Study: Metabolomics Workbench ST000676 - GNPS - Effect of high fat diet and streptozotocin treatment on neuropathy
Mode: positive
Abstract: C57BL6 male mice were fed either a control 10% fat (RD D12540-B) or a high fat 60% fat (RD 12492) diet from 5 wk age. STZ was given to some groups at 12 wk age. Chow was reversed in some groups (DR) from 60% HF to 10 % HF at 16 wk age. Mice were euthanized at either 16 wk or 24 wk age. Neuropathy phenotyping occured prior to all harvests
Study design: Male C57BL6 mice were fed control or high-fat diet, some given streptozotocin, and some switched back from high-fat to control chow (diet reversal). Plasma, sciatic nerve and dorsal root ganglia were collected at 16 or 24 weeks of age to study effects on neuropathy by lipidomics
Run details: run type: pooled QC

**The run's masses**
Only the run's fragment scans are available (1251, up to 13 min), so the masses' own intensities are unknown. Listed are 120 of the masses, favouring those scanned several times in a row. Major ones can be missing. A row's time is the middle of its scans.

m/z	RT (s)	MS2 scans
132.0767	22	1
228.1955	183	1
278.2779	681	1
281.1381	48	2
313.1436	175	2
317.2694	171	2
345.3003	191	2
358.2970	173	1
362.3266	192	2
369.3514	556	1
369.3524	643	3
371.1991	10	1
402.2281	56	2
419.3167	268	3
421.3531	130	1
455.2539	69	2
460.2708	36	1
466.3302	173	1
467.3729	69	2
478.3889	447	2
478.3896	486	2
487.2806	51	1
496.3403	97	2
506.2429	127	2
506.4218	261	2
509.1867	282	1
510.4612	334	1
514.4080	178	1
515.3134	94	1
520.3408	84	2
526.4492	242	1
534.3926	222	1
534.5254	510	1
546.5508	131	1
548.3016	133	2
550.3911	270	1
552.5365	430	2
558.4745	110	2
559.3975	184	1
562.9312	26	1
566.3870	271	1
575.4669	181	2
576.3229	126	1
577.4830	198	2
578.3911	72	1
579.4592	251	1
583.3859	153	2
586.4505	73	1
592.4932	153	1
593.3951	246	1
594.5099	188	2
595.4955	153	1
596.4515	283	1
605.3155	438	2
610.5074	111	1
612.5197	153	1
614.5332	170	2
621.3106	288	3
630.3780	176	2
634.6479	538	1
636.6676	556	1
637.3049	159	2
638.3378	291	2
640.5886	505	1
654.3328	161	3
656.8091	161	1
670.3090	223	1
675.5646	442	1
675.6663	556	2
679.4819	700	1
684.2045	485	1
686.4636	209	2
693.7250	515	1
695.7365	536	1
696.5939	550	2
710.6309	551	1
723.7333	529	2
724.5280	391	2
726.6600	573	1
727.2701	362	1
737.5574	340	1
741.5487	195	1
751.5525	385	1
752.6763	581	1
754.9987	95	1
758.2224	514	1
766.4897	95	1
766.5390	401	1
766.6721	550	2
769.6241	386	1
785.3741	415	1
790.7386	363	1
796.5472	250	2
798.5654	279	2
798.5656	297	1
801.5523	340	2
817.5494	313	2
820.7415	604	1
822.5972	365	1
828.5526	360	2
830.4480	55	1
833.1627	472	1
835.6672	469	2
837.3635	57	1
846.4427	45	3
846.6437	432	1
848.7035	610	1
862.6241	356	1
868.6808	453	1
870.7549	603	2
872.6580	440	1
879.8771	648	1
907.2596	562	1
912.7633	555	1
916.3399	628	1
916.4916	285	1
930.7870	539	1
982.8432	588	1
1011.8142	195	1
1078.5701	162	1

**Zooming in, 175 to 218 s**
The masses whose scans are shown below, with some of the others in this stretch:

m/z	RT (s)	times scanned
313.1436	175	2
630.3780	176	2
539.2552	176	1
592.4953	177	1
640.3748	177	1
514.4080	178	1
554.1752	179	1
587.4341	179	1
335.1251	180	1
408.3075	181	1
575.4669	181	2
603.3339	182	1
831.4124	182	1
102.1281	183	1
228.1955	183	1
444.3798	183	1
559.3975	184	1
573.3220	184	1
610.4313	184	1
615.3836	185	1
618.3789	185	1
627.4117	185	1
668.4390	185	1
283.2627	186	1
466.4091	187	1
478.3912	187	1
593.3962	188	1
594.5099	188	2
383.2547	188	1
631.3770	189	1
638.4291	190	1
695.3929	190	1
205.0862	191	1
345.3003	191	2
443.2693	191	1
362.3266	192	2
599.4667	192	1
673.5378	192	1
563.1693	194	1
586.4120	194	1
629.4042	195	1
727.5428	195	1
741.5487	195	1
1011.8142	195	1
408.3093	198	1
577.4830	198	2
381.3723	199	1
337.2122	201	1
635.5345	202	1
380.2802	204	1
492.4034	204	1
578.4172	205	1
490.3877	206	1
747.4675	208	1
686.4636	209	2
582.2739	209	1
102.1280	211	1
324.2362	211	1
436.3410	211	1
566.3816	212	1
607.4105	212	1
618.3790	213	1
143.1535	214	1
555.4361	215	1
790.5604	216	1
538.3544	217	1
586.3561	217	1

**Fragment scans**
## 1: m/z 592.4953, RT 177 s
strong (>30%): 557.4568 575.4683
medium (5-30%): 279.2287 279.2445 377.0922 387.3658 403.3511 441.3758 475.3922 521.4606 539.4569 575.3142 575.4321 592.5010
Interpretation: Mass differences fit NH3 to 575.4683, H2O + NH3 to 557.4568.

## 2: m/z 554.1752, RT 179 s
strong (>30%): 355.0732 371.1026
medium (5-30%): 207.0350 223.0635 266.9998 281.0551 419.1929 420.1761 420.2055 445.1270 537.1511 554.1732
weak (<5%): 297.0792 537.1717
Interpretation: Ranked ion formulas (unconfirmed): C25H29N3NaO10+, score 0.27; C31H28N3O5S+, score 0.20.

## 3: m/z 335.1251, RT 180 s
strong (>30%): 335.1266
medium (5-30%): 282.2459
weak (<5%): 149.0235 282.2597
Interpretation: The ion is C19H20NaO4+. This ion alone may not settle the call.

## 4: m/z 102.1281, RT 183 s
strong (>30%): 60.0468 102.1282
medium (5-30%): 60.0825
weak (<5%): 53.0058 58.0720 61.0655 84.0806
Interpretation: Tentative composition C6H16N+.

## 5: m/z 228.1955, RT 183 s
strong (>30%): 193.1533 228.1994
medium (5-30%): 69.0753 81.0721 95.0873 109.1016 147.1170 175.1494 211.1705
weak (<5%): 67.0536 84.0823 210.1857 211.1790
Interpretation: Low-mass fragments fit 109.1016 C8H13+, 67.0536 C5H7+.

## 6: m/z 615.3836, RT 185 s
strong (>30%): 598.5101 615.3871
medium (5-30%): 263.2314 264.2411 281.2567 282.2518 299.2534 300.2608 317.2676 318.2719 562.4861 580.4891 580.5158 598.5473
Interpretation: The ion is C34H56NaO8+. This ion alone may not settle the call.

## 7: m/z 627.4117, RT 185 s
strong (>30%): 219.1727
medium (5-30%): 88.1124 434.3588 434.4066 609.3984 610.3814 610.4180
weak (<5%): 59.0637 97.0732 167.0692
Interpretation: Ranked ion formulas (unconfirmed): C33H56N4NaO6+, score 0.10. Mass differences fit H2O to 609.3984. Low-mass fragments fit 88.1124 C5H14N+.

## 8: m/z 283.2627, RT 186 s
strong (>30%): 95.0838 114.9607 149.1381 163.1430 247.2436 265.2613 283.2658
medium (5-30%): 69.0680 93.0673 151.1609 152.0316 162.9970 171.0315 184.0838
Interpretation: Unassigned.

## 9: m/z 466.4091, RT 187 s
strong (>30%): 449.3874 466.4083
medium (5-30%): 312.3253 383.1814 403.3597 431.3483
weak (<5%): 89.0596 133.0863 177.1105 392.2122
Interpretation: Tentative composition C25H56NO6+. This scan alone may not settle the call.

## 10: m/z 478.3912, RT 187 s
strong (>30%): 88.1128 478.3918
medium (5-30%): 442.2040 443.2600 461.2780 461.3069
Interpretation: The ion is C29H52NO4+. This scan alone may not settle the call.

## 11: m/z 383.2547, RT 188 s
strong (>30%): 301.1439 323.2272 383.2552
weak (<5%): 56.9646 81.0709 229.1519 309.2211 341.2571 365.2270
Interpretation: Tentative composition C20H40KO4+. This ion alone may not settle the call.

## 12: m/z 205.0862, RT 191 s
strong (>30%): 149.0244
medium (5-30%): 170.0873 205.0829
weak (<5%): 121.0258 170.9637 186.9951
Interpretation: Tentative composition C12H13O3+.

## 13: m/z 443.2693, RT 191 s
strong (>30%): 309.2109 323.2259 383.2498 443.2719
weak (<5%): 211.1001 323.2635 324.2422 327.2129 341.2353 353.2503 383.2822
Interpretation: Ranked ion formulas (unconfirmed): C21H39N4O4S+, score 0.10. Mass differences fit C2H4O2 to 383.2498.

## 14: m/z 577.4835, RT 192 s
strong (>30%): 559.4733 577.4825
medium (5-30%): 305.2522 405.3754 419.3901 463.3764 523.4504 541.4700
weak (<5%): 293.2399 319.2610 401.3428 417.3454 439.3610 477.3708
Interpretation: Tentative composition C36H65O5+. This spectrum alone may not be enough to confirm it. Confidence 0.53.
Fragment ions: 419.3901 = C28H51O2+ (loss of C8H14O3); 463.3764 = C29H51O4+ (loss of C7H14O); 523.4504 = C36H59O2+ (loss of 3 H2O); 559.4733 = C36H63O4+ (loss of H2O); 577.4825 = precursor

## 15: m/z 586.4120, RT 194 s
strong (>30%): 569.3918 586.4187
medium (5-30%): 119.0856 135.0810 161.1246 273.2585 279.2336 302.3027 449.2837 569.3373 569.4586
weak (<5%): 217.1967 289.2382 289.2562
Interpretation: Low-mass fragments fit 135.0810 C9H11O+, 119.0856 C9H11+.

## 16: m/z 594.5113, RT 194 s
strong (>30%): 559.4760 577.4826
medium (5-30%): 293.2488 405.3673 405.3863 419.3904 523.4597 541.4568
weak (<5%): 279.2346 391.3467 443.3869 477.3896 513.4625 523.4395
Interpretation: Mass differences fit NH3 to 577.4826, H2O + NH3 to 559.4760.

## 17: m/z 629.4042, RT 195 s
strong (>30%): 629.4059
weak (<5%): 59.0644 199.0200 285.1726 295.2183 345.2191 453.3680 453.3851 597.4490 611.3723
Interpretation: The ion is C35H58NaO8+. This ion alone may not settle the call.

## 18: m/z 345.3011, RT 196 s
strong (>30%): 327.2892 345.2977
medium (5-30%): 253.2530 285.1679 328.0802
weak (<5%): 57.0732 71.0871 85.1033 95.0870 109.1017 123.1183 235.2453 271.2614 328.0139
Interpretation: C20H41O4+; most likely C20H40O4 as [M+H]+. No structure assigned. This scan alone may not settle the call. Confidence 0.82.
Fragment ions: 253.2530 = C17H33O+ (loss of C3H8O3); 327.2892 = C20H39O3+ (loss of H2O); 345.2977 = precursor

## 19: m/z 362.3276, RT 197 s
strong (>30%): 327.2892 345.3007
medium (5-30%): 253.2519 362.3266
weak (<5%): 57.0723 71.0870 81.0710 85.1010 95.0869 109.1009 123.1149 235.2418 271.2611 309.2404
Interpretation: Comes out with scan 18, and together they fit one molecule, C20H40O4, as [M+H]+ there and [M+NH4]+ here. Likely the lipid MG 17:0 (C20H40O4, [M+NH4]+). Confidence 0.83.
Fragment ions: 253.2519 = C17H33O+; 327.2892 = C20H39O3+ (loss of H2O + NH3); 345.3007 = C20H41O4+ (loss of NH3); 362.3266 = precursor

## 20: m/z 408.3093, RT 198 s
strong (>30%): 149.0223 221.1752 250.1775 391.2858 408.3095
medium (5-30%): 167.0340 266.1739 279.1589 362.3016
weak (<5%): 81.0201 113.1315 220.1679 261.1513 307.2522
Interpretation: C24H42NO4+; most likely C24H38O4 as [M+NH4]+. No structure assigned. Confidence 0.87. Likely class: Benzene and substituted derivatives.
Fragment ions: 167.0340 = C8H7O4+; 221.1752 = C11H25O4+ (loss of C13H17N); 266.1739 = C15H24NO3+ (loss of C9H18O); 279.1589 = C16H23O4+ (loss of C8H19N); 391.2858 = C24H39O4+ (loss of NH3); 408.3095 = precursor

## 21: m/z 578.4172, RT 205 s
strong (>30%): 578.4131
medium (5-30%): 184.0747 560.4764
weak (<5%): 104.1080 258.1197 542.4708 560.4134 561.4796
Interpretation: Lipid: LPC 22:1 (C30H60NO7P, [M+H]+). Double-bond position and branching are not determined.
Fragment ions: 104.1080 = C5H14NO+; 184.0747 = C12H10NO+; 578.4131 = precursor

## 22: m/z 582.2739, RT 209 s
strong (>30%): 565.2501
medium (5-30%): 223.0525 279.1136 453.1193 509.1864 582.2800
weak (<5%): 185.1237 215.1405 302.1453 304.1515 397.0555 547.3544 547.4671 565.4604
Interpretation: Tentative composition C29H46NO7P2+. Confidence 0.59.
Fragment ions: 223.0525 = C11H12O3P+; 509.1864 = C25H35O7P2+ (loss of C4H11N); 565.2501 = C29H43O7P2+ (loss of NH3); 582.2800 = precursor

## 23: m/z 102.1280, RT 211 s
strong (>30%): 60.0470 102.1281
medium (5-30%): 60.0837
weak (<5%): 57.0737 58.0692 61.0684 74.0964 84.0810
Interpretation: Tentative composition C6H16N+.

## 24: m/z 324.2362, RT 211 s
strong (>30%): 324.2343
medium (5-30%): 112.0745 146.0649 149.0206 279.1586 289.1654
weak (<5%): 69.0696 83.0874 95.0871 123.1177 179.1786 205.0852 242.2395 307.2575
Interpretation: Low-mass fragments fit 123.1177 C9H15+, 69.0696 C5H9+.

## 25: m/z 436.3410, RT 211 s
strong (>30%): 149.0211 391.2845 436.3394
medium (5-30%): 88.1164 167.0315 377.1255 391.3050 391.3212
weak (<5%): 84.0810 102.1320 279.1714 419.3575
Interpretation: Tentative composition C26H46NO4+. This scan alone may not settle the call.

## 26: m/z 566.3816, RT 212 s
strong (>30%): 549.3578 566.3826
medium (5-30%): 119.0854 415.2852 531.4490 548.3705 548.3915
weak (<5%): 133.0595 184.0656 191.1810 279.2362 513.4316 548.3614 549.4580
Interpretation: Low-mass fragments fit 119.0854 C9H11+.

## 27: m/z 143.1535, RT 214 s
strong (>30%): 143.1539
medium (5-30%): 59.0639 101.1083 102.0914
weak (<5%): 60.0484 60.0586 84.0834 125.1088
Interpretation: C8H19N2+; most likely C8H18N2 as [M+H]+. No structure assigned.

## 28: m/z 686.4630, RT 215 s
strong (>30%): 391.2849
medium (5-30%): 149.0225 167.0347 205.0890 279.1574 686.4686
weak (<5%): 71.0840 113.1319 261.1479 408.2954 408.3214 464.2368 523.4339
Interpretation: C40H64NO8+; most likely C40H60O8 as [M+NH4]+. No structure assigned. This ion alone may not settle the call. Confidence 0.70.
Fragment ions: 149.0225 = C8H5O3+; 167.0347 = C8H7O4+; 261.1479 = C16H21O3+; 391.2849 = C24H39O4+; 686.4686 = precursor

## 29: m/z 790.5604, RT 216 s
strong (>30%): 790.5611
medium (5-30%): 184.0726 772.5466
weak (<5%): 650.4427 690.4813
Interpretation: Tentative composition C42H81NO10P+. Confidence 0.90. Likely class: Glycerophospholipids.
Fragment ions: 184.0726 = C5H15NO4P+; 650.4427 = C33H65NO9P+ (loss of C9H16O); 772.5466 = C42H79NO9P+ (loss of H2O); 790.5611 = precursor

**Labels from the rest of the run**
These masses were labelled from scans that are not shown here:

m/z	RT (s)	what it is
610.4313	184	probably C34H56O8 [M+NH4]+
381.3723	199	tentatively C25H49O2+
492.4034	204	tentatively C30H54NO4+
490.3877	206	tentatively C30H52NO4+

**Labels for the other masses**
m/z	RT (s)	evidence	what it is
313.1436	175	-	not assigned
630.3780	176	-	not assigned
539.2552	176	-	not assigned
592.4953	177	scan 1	not assigned
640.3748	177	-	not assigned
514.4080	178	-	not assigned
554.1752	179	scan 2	not assigned
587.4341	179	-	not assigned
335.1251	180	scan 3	probably C19H20NaO4+
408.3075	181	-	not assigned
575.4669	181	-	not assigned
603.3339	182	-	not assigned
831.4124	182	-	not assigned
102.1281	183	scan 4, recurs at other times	tentatively C6H16N+ (perhaps background, or a peak's tail)
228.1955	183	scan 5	not assigned
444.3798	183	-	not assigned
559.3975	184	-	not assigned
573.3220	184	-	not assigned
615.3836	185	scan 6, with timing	probably [M+Na]+ of the molecule that gives 610.4313 (C34H56O8)
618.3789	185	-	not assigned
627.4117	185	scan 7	not assigned
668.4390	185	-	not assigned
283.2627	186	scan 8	not assigned
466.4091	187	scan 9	tentatively C25H56NO6+
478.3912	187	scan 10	probably C29H52NO4+
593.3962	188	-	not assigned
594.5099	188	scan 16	not assigned
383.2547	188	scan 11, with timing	probably [M+K]+ of the molecule that gives 362.3266 (likely MG 17:0)
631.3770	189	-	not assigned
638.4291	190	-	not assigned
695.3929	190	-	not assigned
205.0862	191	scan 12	tentatively C12H13O3+
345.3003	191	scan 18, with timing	probably [M+H]+ of the molecule that gives 362.3266 (likely MG 17:0)
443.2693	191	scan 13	not assigned
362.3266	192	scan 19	likely MG 17:0, C20H40O4 [M+NH4]+
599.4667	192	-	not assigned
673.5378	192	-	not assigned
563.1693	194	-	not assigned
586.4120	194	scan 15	not assigned
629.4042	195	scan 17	probably C35H58NaO8+
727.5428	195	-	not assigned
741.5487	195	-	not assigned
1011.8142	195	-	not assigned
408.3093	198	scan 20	probably C24H38O4 [M+NH4]+
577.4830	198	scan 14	tentatively C36H65O5+
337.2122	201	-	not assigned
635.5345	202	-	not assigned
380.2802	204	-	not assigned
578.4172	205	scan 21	LPC 22:1, C30H60NO7P [M+H]+
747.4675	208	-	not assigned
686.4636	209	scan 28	probably C40H60O8 [M+NH4]+
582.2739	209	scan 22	tentatively C29H46NO7P2+
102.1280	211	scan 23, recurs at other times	tentatively C6H16N+ (perhaps background, or a peak's tail)
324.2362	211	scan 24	not assigned
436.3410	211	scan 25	tentatively C26H46NO4+
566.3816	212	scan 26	not assigned
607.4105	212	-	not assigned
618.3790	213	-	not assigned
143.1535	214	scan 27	probably C8H18N2 [M+H]+
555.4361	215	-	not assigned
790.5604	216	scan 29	tentatively C42H81NO10P+
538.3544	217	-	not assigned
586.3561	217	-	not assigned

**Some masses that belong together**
- At 184 s, 2 masses probably come from one molecule, C34H56O8: 610.4313 [M+NH4]+ and 615.3836 [M+Na]+.
- At 192 s, 3 masses probably come from one molecule, likely MG 17:0 (C20H40O4): 362.3266 [M+NH4]+, 345.3003 [M+H]+ and 383.2547 [M+K]+.